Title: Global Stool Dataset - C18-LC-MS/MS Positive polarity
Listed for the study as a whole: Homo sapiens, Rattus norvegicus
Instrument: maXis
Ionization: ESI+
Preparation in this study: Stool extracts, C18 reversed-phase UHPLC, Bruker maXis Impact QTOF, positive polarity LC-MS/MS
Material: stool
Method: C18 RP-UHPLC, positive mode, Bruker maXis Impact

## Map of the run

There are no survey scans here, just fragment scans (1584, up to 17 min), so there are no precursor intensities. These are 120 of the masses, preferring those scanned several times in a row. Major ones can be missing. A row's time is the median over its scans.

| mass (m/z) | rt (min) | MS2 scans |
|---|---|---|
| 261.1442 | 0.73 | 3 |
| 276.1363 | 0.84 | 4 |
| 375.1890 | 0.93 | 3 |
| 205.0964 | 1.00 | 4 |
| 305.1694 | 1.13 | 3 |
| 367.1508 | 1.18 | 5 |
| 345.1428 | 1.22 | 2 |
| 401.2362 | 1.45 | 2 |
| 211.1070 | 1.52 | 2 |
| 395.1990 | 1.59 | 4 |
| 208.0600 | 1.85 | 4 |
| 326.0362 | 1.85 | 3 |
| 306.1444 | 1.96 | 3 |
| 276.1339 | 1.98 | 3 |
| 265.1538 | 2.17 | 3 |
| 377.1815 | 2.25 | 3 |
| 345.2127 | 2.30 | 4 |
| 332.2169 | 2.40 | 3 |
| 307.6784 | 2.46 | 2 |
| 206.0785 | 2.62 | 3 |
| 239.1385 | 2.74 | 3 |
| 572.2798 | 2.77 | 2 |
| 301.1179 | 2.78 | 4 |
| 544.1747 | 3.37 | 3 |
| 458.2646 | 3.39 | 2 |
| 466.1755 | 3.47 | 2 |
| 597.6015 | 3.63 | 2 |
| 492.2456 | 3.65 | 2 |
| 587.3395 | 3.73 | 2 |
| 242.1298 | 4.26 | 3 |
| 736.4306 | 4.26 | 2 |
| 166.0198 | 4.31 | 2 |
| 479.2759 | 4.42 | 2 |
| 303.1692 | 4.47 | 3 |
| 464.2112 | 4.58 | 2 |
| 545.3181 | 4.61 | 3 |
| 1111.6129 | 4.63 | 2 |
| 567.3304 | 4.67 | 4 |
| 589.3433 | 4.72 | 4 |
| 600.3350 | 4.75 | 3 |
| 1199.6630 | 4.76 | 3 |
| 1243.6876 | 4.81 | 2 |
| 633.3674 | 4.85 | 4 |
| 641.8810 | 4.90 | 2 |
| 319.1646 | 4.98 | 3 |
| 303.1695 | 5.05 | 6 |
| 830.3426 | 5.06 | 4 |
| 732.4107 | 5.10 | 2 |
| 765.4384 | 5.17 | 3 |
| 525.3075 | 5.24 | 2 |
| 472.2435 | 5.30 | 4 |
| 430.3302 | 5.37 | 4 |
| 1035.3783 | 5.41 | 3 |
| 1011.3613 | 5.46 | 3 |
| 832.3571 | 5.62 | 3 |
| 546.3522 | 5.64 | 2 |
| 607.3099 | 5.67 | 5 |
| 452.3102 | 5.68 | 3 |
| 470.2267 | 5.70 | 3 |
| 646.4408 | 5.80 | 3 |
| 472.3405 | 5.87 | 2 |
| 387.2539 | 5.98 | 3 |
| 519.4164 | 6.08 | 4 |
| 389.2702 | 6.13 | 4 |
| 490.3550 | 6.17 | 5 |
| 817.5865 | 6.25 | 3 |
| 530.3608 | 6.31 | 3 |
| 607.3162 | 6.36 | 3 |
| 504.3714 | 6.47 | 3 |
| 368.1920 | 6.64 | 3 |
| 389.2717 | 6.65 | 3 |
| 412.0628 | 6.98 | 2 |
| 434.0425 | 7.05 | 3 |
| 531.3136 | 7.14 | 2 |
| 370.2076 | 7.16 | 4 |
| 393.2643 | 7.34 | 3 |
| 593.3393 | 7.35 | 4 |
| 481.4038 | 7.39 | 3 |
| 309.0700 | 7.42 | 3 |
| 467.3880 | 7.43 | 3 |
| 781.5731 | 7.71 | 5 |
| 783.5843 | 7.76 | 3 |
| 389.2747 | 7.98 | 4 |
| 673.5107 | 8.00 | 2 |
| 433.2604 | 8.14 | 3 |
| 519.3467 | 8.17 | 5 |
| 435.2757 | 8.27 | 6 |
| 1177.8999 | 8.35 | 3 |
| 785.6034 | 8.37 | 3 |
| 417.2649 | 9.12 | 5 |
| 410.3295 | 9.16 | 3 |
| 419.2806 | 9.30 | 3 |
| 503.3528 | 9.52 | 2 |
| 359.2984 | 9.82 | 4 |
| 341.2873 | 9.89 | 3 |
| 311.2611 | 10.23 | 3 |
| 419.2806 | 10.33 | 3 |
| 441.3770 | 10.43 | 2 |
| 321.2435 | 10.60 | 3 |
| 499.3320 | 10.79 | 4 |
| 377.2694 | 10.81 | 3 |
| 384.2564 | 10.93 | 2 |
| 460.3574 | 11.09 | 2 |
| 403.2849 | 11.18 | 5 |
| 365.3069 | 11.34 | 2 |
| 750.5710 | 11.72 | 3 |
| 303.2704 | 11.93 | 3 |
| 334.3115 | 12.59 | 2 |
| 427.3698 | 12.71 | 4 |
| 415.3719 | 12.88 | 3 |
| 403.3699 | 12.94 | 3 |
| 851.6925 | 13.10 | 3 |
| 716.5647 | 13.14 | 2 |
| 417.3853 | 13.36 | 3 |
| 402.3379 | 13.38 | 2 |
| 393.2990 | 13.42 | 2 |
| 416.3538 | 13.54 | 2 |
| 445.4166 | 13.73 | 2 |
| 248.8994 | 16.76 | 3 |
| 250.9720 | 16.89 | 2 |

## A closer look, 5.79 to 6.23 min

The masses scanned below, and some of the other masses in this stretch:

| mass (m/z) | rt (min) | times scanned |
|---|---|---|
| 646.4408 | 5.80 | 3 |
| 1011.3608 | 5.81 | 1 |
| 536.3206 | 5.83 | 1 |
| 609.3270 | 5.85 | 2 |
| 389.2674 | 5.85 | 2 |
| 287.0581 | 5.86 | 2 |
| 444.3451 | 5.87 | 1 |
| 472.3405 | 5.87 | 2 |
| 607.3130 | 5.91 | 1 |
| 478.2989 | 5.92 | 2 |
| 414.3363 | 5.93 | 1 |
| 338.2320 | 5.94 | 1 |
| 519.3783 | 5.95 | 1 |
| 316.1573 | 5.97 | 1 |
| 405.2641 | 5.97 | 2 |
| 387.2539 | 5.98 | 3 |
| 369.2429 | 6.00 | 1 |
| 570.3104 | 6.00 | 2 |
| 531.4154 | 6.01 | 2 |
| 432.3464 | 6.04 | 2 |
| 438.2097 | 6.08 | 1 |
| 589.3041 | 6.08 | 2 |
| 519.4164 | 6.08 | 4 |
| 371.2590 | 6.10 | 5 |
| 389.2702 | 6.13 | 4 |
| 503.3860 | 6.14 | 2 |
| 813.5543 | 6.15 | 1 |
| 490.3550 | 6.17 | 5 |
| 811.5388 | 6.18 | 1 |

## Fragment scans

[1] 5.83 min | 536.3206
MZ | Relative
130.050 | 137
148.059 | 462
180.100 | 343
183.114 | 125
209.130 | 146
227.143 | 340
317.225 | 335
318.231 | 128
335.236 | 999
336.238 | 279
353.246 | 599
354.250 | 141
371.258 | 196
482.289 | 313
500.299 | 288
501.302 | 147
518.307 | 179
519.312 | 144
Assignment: Likely formula C29H45NO8 ([M+H]+, ion C29H46NO8+).

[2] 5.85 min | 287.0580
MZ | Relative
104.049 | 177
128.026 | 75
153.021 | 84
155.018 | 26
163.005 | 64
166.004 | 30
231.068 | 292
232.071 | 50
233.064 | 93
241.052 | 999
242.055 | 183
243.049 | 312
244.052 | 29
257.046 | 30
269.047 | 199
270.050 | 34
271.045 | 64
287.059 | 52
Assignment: [M+H]+ of Oxazepam (C15H11ClN2O2); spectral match. O=C1Nc2ccc(Cl)cc2C(c2ccccc2)=NC1O.
Fragment ions: 128.026: C6H7ClN+; 153.021: C7H6ClN2+; 163.005: C8H4ClN2+; 231.068: C13H12ClN2+ loss of C2O2; 241.052: C14H10ClN2+ loss of CH2O2; 257.046: C14H10ClN2O+ loss of CH2O; 269.047: C15H10ClN2O+ loss of H2O; 287.059: C15H12ClN2O2+ (precursor)

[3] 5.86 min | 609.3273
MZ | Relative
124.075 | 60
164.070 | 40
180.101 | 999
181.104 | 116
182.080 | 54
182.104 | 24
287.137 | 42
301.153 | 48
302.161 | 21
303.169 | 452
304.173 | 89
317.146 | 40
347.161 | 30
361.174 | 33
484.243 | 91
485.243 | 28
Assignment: Likely formula C33H44N4O7 ([M+H]+, ion C33H45N4O7+). This scan alone may not settle the call.
Fragment ions: 164.070: C9H10NO2+; 287.137: C11H19N4O5+; 301.153: C12H21N4O5+; 484.243: C26H34N3O6+
Possible structures for C33H44N4O7 [M+H]+ (probability): CCC1=C(C)C(Cc2[nH]c(Cc3[nH]c(CC4NC(=O)C(C)=C4CCO)c(C)c3CCC(=O)O)c(CCC(=O)O)c2C)NC1=O 25%; CC=C1C(=O)NC(Cc2[nH]c(Cc3[nH]c(=CC4NC(=O)C(C)C4CC)c(=CO)c3CCC(=O)O)c(CCC(=O)O)c2C)C1C 3%; CCC1C(=O)NC(Cc2[nH]c(Cc3[nH]c(C=C4NC(=O)C(C)C4CC)c(C)c3CCC(=O)O)c(CCC(=O)O)c2C)C1=CO 3%; not listed 69%

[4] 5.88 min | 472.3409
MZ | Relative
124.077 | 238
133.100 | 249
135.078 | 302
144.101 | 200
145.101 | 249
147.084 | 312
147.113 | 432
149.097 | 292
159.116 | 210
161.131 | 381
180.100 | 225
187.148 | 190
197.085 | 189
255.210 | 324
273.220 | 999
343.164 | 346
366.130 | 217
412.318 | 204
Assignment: Best ion formula, uncertain: C29H46NO4+. This scan alone may not settle the call.

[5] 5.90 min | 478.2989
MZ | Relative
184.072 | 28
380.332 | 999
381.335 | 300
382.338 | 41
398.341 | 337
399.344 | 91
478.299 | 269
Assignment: Best ion formula, uncertain: C27H44NO4S+. Class: Steroids and steroid derivatives.
Fragment ions: 380.332: C27H42N+ loss of H2O4S; 398.341: C27H44NO+ loss of SO3; 478.299: C27H44NO4S+ (precursor)

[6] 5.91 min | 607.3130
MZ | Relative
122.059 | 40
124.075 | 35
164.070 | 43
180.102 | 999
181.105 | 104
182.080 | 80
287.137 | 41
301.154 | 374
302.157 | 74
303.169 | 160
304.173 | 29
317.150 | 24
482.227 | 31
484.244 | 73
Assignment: Likely formula C33H42N4O7 ([M+H]+, ion C33H43N4O7+).
Fragment ions: 180.102: C10H14NO2+; 287.137: C11H19N4O5+; 484.244: C26H34N3O6+

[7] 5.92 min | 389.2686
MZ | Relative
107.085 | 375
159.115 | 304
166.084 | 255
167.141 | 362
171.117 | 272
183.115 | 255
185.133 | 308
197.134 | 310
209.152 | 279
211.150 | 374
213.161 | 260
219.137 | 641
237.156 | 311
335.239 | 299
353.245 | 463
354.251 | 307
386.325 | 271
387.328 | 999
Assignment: Ion formula C24H37O4+; adduct and structure open. This scan alone may not settle the call. Some main peaks are unassigned, so the spectrum may be mixed.

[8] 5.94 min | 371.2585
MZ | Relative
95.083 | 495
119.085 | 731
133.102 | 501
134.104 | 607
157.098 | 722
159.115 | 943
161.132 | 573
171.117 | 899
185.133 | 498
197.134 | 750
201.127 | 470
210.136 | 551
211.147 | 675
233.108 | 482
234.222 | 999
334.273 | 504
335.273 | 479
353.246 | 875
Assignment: Best ion formula, uncertain: C24H35O3+. Some main peaks are unassigned, so the spectrum may be mixed.

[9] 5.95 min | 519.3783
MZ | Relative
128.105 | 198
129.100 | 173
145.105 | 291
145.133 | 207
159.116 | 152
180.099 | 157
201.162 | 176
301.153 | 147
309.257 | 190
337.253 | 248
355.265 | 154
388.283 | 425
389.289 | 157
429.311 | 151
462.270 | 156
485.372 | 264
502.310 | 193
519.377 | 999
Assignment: Best ion formula, uncertain: C30H51N2O5+. This scan alone may not settle the call.

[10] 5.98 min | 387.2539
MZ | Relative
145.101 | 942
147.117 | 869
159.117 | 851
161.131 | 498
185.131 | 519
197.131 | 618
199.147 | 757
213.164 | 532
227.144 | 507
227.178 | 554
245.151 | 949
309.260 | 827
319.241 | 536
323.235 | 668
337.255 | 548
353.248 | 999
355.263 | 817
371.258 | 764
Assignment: Best ion formula, uncertain: C24H35O4+.

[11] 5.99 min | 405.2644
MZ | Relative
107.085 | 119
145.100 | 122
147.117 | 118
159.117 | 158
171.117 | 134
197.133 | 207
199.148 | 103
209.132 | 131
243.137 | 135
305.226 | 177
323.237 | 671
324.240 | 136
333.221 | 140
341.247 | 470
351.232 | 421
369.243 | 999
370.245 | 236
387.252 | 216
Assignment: Tentative: 3a-7,12-diketo-cholanic-acid (C24H36O5, [M+H]+), C1(=O)CC2CC(O)CCC2(C)C2CC(=O)C3(C)C(C(C)CCC(=O)O)CCC3C12, or a close isomer.
Fragment ions: 107.085: C8H11+; 147.117: C11H15+; 159.117: C12H15+; 171.117: C13H15+; 197.133: C15H17+; 199.148: C15H19+; 209.132: C16H17+; 243.137: C16H19O2+; 305.226: C23H29+; 323.237: C23H31O+; 333.221: C24H29O+; 341.247: C23H33O2+ loss of CH2O2 + H2O; 351.232: C24H31O2+ loss of 3 H2O; 369.243: C24H33O3+ loss of 2 H2O; 387.252: C24H35O4+ loss of H2O

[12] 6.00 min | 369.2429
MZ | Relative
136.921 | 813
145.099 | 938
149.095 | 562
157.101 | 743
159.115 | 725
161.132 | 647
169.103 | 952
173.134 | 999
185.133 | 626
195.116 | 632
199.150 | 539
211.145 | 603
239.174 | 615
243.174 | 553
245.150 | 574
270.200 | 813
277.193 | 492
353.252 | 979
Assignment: Comes out with scan 11, and together they fit one molecule, C24H36O5, as [M+H]+ there and [M+H-2H2O]+ here. That would make the ion C24H33O3+.

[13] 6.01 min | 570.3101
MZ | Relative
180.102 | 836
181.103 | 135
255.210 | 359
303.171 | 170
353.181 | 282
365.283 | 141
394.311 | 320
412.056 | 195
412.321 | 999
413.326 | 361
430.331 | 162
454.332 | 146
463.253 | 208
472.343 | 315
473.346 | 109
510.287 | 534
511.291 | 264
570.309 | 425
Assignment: Likely formula C29H47NO8S ([M+H]+, ion C29H48NO8S+). Class: Steroids and steroid derivatives.
Fragment ions: 180.102: C10H14NO2+; 255.210: C19H27+; 353.181: C19H29O4S+; 365.283: C26H37O+; 394.311: C27H40NO+; 412.321: C27H42NO2+; 463.253: C26H39O5S+; 472.343: C29H46NO4+ loss of H2O4S; 510.287: C27H44NO6S+ loss of C2H4O2; 570.309: C29H48NO8S+ (precursor)

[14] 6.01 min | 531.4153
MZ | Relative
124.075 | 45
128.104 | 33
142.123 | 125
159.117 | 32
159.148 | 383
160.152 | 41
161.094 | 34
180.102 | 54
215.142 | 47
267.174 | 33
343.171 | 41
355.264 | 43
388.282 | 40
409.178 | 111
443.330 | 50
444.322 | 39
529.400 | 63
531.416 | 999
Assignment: Unknown.

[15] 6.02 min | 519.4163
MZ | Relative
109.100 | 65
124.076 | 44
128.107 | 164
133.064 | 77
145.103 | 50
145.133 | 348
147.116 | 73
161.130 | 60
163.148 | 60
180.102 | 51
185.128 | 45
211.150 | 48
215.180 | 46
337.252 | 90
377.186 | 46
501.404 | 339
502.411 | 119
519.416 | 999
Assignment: [M+H]+ of C31H54N2O4; a weak lead is CC(=O)NCCCCCNC1CCC2(C)C(C1)CC(O)C1C2CCC2(C)C(C(C)CCC(=O)O)CCC12 or something close to it.
Fragment ions: 124.076: C7H10NO+; 128.107: C7H14NO+; 133.064: C9H9O+; 145.103: C11H13+; 145.133: C7H17N2O+; 147.116: C11H15+; 161.130: C7H17N2O2+; 163.148: C12H19+; 180.102: C10H14NO2+; 185.128: C9H17N2O2+; 211.150: C16H19+; 215.180: C16H23+; 337.252: C19H33N2O3+; 501.404: C31H53N2O3+ loss of H2O; 519.416: C31H55N2O4+ (precursor)

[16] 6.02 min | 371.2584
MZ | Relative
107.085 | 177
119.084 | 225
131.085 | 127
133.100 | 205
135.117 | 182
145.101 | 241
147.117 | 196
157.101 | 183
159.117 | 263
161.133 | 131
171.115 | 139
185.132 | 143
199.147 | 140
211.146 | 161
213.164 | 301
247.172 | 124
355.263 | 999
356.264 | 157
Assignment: Ion formula C24H35O3+; adduct and structure open.
Fragment ions: 107.085: C8H11+; 131.085: C10H11+; 133.100: C10H13+; 135.117: C10H15+; 145.101: C11H13+; 147.117: C11H15+; 157.101: C12H13+; 159.117: C12H15+; 161.133: C12H17+; 185.132: C14H17+; 199.147: C15H19+; 213.164: C16H21+; 247.172: C16H23O2+

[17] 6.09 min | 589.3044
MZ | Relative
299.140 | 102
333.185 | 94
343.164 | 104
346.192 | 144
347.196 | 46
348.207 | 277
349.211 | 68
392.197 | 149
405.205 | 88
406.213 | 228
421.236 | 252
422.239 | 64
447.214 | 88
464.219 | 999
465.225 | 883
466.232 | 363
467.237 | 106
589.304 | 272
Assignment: Likely formula C33H40N4O6 ([M+H]+, ion C33H41N4O6+). Class: Tetrapyrroles and derivatives.
Fragment ions: 299.140: C17H19N2O3+; 346.192: C22H24N3O+; 348.207: C22H26N3O+; 392.197: C23H26N3O3+; 406.213: C24H28N3O3+; 447.214: C28H31O5+; 464.219: C26H30N3O5+; 465.225: C28H33O6+; 589.304: C33H41N4O6+ (precursor)
Possible structures for C33H40N4O6 [M+H]+ (probability): CC=C1C(=CC2=NC(=Cc3[nH]c(CC4NC(=O)C(CC)=C4C)c(C)c3CCC(=O)O)C(CCC(=O)O)=C2C)NC(=O)C1C (in silico) 13%; not listed 87%

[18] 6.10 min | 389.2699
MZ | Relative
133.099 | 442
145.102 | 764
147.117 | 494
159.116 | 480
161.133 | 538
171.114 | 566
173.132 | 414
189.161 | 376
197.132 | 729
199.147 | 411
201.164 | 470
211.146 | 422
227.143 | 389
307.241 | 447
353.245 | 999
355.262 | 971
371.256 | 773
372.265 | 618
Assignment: Likely formula C24H36O4 ([M+H]+, ion C24H37O4+).
Fragment ions: 145.102: C11H13+; 147.117: C11H15+; 159.116: C12H15+; 161.133: C12H17+; 173.132: C13H17+; 197.132: C15H17+; 199.147: C15H19+; 201.164: C15H21+; 227.143: C16H19O+; 307.241: C23H31+; 371.256: C24H35O3+ loss of H2O

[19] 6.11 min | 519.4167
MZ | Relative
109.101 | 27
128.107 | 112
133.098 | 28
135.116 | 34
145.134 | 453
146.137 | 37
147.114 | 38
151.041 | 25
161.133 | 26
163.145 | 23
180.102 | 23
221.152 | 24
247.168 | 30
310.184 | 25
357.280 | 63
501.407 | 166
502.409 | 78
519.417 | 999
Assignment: Likely CC(=O)NCCCCCNC1CCC2(C)C(C1)CC(O)C1C2CCC2(C)C(C(C)CCC(=O)O)CCC12 or a close isomer (C31H54N2O4, [M+H]+).
Fragment ions: 109.101: C8H13+; 128.107: C7H14NO+; 133.098: C5H13N2O2+; 135.116: C10H15+; 145.134: C7H17N2O+; 147.114: C6H15N2O2+; 151.041: C8H7O3+; 161.133: C12H17+; 163.145: C7H19N2O2+; 180.102: C10H14NO2+; 221.152: C9H21N2O4+; 247.168: C11H23N2O4+; 357.280: C24H37O2+; 501.407: C31H53N2O3+ loss of H2O; 519.417: C31H55N2O4+ (precursor)
Possible structures for C31H54N2O4 [M+H]+ (probability): CC(=O)NCCCCCNC1CCC2(C)C(C1)CC(O)C1C2CCC2(C)C(C(C)CCC(=O)O)CCC12 18%; CCC(=O)NCCCCNC1CCC2(C)C(C1)CC(O)C1C2CCC2(C)C(C(C)CCC(=O)O)CCC12 (in silico) 3%; not listed 79%

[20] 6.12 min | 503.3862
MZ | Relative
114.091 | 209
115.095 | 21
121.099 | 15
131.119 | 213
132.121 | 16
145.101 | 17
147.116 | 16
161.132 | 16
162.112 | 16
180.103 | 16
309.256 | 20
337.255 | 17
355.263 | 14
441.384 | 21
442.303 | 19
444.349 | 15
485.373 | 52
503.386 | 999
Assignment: Likely formula C30H50N2O4 ([M+H]+, ion C30H51N2O4+). Class: Steroids and steroid derivatives.
Fragment ions: 114.091: C6H12NO+; 131.119: C6H15N2O+; 145.101: C11H13+; 161.132: C12H17+; 162.112: C7H16NO3+; 180.103: C10H14NO2+; 441.384: C29H49N2O+ loss of CH2O3; 444.349: C28H46NO3+ loss of C2H5NO; 485.373: C30H49N2O3+ loss of H2O; 503.386: C30H51N2O4+ (precursor)
Possible structures (probability): CC(=O)NCCCCNC(=O)CCC(C)C1CCC2C3C(O)CC4CC(=O)CCC4(C)C3CCC12C as [M+H]+ (in silico) 6%; CC(=O)NCCCCNC(=O)CCC(C)C1CCC2C3C(O)C(O)C4CC(O)CCC4(C)C3CCC12C as [M+H-H2O]+ (in silico) 5%; not listed 89%

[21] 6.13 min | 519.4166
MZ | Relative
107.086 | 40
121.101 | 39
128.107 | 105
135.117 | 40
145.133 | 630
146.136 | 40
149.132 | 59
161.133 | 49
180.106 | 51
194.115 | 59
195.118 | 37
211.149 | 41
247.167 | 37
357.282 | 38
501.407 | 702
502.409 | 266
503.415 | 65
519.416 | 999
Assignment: Likely CC(=O)NCCCCCNC1CCC2(C)C(C1)CC(O)C1C2CCC2(C)C(C(C)CCC(=O)O)CCC12 or a close isomer (C31H54N2O4, [M+H]+). Class: Steroids and steroid derivatives.
Fragment ions: 107.086: C8H11+; 121.101: C9H13+; 128.107: C7H14NO+; 135.117: C10H15+; 145.133: C7H17N2O+; 149.132: C11H17+; 161.133: C12H17+; 195.118: C15H15+; 211.149: C16H19+; 247.167: C11H23N2O4+; 357.282: C24H37O2+; 501.407: C31H53N2O3+ loss of H2O; 519.416: C31H55N2O4+ (precursor)
Possible structures for C31H54N2O4 [M+H]+ (probability): CC(=O)NCCCCCNC1CCC2(C)C(C1)CC(O)C1C2CCC2(C)C(C(C)CCC(=O)O)CCC12 18%; CCC(=O)NCCCCNC1CCC2(C)C(C1)CC(O)C1C2CCC2(C)C(C(C)CCC(=O)O)CCC12 (in silico) 3%; not listed 79%

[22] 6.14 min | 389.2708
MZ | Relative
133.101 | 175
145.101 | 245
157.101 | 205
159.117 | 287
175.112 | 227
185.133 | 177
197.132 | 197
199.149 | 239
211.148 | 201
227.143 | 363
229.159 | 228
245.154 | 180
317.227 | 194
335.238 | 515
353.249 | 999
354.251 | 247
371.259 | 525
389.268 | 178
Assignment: Ion formula C24H37O4+; adduct and structure open. Class: Steroids and steroid derivatives.
Fragment ions: 133.101: C10H13+; 145.101: C11H13+; 157.101: C12H13+; 159.117: C12H15+; 175.112: C12H15O+; 185.133: C14H17+; 197.132: C15H17+; 199.149: C15H19+; 211.148: C16H19+; 227.143: C16H19O+; 229.159: C16H21O+; 245.154: C16H21O2+; 317.227: C24H29+; 335.238: C24H31O+ loss of 3 H2O; 353.249: C24H33O2+ loss of 2 H2O; 371.259: C24H35O3+ loss of H2O; 389.268: C24H37O4+ (precursor)

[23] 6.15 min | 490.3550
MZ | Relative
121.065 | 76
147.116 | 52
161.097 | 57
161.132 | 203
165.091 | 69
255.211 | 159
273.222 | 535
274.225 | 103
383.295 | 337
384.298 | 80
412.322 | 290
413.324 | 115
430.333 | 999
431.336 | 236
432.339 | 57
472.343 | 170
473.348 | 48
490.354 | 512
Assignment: Likely formula C29H47NO5 ([M+H]+, ion C29H48NO5+).
Fragment ions: 121.065: C8H9O+; 147.116: C11H15+; 161.097: C11H13O+; 161.132: C12H17+; 165.091: C10H13O2+; 255.211: C19H27+; 273.222: C19H29O+; 383.295: C26H39O2+; 412.322: C27H42NO2+ loss of C2H6O3; 430.333: C27H44NO3+ loss of C2H4O2; 472.343: C29H46NO4+ loss of H2O; 490.354: C29H48NO5+ (precursor)
Possible structures for C29H47NO5 [M+H]+ (probability): CC(=O)OC1CC(CO)CNC12OC1CC3C4CCC5CC(O)CCC5(C)C4CCC3(C)C1C2C (in silico) 15%; CC(=O)OC1CCC2(C)C(CCC3C2CCC2(C)C3CC3OC4(NCC(CO)CC4O)C(C)C32)C1 (in silico) 3%; not listed 82%

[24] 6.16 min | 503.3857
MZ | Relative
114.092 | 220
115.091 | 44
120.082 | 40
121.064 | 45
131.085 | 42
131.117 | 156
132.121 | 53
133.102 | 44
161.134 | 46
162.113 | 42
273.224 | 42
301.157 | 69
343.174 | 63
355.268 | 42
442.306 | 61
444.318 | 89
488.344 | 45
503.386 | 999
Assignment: Likely formula C30H50N2O4 ([M+H]+, ion C30H51N2O4+). This scan alone may not settle the call.
Fragment ions: 114.092: C6H12NO+; 120.082: C8H10N+; 121.064: C8H9O+; 131.085: C10H11+; 131.117: C6H15N2O+; 133.102: C10H13+; 161.134: C12H17+; 162.113: C7H16NO3+; 273.224: C19H29O+; 355.268: C24H35O2+; 503.386: C30H51N2O4+ (precursor)

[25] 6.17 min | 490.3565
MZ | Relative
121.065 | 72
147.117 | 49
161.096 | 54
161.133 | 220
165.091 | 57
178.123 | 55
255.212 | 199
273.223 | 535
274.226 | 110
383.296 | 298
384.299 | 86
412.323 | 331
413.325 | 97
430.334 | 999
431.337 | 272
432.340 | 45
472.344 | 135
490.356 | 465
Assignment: Likely formula C29H47NO5 ([M+H]+, ion C29H48NO5+). Class: Steroids and steroid derivatives.
Fragment ions: 121.065: C8H9O+; 147.117: C11H15+; 161.096: C11H13O+; 161.133: C12H17+; 165.091: C10H13O2+; 178.123: C11H16NO+; 255.212: C19H27+; 273.223: C19H29O+; 383.296: C26H39O2+; 412.323: C27H42NO2+ loss of C2H6O3; 430.334: C27H44NO3+ loss of C2H4O2; 472.344: C29H46NO4+ loss of H2O; 490.356: C29H48NO5+ (precursor)
Possible structures for C29H47NO5 [M+H]+ (probability): CC(=O)OC1CC(CO)CNC12OC1CC3C4CCC5CC(O)CCC5(C)C4CCC3(C)C1C2C (in silico) 15%; CC(=O)OC1CCC2(C)C(CCC3C2CCC2(C)C3CC3OC4(NCC(CO)CC4O)C(C)C32)C1 (in silico) 3%; not listed 82%

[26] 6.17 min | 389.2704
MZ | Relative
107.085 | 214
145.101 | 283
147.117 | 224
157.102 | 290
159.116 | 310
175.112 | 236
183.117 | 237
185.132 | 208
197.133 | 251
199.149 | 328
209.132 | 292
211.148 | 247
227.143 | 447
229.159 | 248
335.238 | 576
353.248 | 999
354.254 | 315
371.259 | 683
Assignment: Ion formula C24H37O4+; adduct and structure open.
Fragment ions: 107.085: C8H11+; 145.101: C11H13+; 147.117: C11H15+; 157.102: C12H13+; 159.116: C12H15+; 175.112: C12H15O+; 183.117: C14H15+; 185.132: C14H17+; 197.133: C15H17+; 199.149: C15H19+; 209.132: C16H17+; 211.148: C16H19+; 227.143: C16H19O+; 229.159: C16H21O+; 335.238: C24H31O+ loss of 3 H2O; 353.248: C24H33O2+ loss of 2 H2O; 371.259: C24H35O3+ loss of H2O

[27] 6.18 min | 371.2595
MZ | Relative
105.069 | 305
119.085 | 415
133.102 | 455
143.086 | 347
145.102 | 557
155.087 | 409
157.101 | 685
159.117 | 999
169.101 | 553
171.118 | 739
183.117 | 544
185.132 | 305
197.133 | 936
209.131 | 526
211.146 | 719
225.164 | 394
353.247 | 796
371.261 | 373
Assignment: Comes out with scan 18, and together they fit one molecule, C24H36O4, as [M+H]+ there and [M+H-H2O]+ here. So this ion is probably C24H35O3+.
Fragment ions: 119.085: C9H11+; 133.102: C10H13+; 143.086: C11H11+; 145.102: C11H13+; 155.087: C12H11+; 157.101: C12H13+; 159.117: C12H15+; 169.101: C13H13+; 171.118: C13H15+; 183.117: C14H15+; 185.132: C14H17+; 197.133: C15H17+; 225.164: C17H21+; 353.247: C24H33O2+ loss of H2O; 371.261: C24H35O3+ (precursor)

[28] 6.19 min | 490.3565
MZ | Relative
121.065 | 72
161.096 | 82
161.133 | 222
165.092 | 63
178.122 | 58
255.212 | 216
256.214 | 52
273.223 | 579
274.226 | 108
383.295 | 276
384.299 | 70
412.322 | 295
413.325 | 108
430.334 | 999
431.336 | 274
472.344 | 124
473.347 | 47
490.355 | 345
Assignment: Likely formula C29H47NO5 ([M+H]+, ion C29H48NO5+).
Fragment ions: 121.065: C8H9O+; 161.096: C11H13O+; 161.133: C12H17+; 165.092: C10H13O2+; 178.122: C11H16NO+; 255.212: C19H27+; 273.223: C19H29O+; 383.295: C26H39O2+; 412.322: C27H42NO2+ loss of C2H6O3; 430.334: C27H44NO3+ loss of C2H4O2; 472.344: C29H46NO4+ loss of H2O; 490.355: C29H48NO5+ (precursor)
Possible structures for C29H47NO5 [M+H]+ (probability): CC(=O)OC1CC(CO)CNC12OC1CC3C4CCC5CC(O)CCC5(C)C4CCC3(C)C1C2C (in silico) 15%; CC(=O)OC1CCC2(C)C(CCC3C2CCC2(C)C3CC3OC4(NCC(CO)CC4O)C(C)C32)C1 (in silico) 3%; not listed 82%

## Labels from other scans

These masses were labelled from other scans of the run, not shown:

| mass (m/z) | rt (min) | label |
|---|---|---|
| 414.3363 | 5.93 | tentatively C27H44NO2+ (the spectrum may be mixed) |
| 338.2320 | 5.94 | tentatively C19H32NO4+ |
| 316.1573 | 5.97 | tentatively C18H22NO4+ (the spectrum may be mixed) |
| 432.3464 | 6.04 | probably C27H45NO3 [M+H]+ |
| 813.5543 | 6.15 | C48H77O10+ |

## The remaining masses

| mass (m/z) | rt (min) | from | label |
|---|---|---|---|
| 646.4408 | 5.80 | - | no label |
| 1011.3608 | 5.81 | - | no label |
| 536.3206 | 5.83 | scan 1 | probably C29H45NO8 [M+H]+ |
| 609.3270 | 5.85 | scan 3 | probably C33H44N4O7 [M+H]+ |
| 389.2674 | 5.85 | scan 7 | probably C24H37O4+ (the spectrum may be mixed) |
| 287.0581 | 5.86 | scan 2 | putatively Oxazepam, C15H11ClN2O2 [M+H]+ |
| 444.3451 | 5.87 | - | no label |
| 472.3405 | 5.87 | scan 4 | tentatively C29H46NO4+ |
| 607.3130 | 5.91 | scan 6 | probably C33H42N4O7 [M+H]+ |
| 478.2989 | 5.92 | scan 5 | tentatively C27H44NO4S+ |
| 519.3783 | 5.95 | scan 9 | tentatively C30H51N2O5+ |
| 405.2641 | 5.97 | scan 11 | tentatively 3a-7,12-diketo-cholanic-acid or an isomer, C24H36O5 [M+H]+ |
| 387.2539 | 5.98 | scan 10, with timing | probably [M+H-H2O]+ of the molecule that gives 405.2641 (tentatively 3a-7,12-diketo-cholanic-acid or an isomer) |
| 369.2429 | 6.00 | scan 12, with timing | probably [M+H-2H2O]+ of the molecule that gives 405.2641 (tentatively 3a-7,12-diketo-cholanic-acid or an isomer) |
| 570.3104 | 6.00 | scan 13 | probably C29H47NO8S [M+H]+ |
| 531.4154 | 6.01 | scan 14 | no label |
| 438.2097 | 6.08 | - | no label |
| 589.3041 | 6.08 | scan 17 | probably C33H40N4O6 [M+H]+ |
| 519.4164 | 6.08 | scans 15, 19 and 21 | likely CC(=O)NCCCCCNC1CCC2(C)C(C1)CC(O)C1C2CCC2(C)C(C(C)CCC(=O)O)CCC12 or an isomer, C31H54N2O4 [M+H]+ |
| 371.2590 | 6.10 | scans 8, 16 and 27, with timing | probably [M+H-H2O]+ of the molecule that gives 389.2702 (C24H36O4) |
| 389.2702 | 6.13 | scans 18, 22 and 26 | probably C24H36O4 [M+H]+ |
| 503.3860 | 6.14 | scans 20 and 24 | probably C30H50N2O4 [M+H]+ |
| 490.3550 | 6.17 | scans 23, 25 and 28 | probably C29H47NO5 [M+H]+ |
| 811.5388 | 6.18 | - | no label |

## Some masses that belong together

- At 5.97 min, 3 masses probably come from one molecule, tentatively 3a-7,12-diketo-cholanic-acid or an isomer (C24H36O5): 405.2641 [M+H]+, 387.2539 [M+H-H2O]+ and 369.2429 [M+H-2H2O]+.
- At 6.13 min, 2 masses probably come from one molecule, C24H36O4: 389.2702 [M+H]+ and 371.2590 [M+H-H2O]+.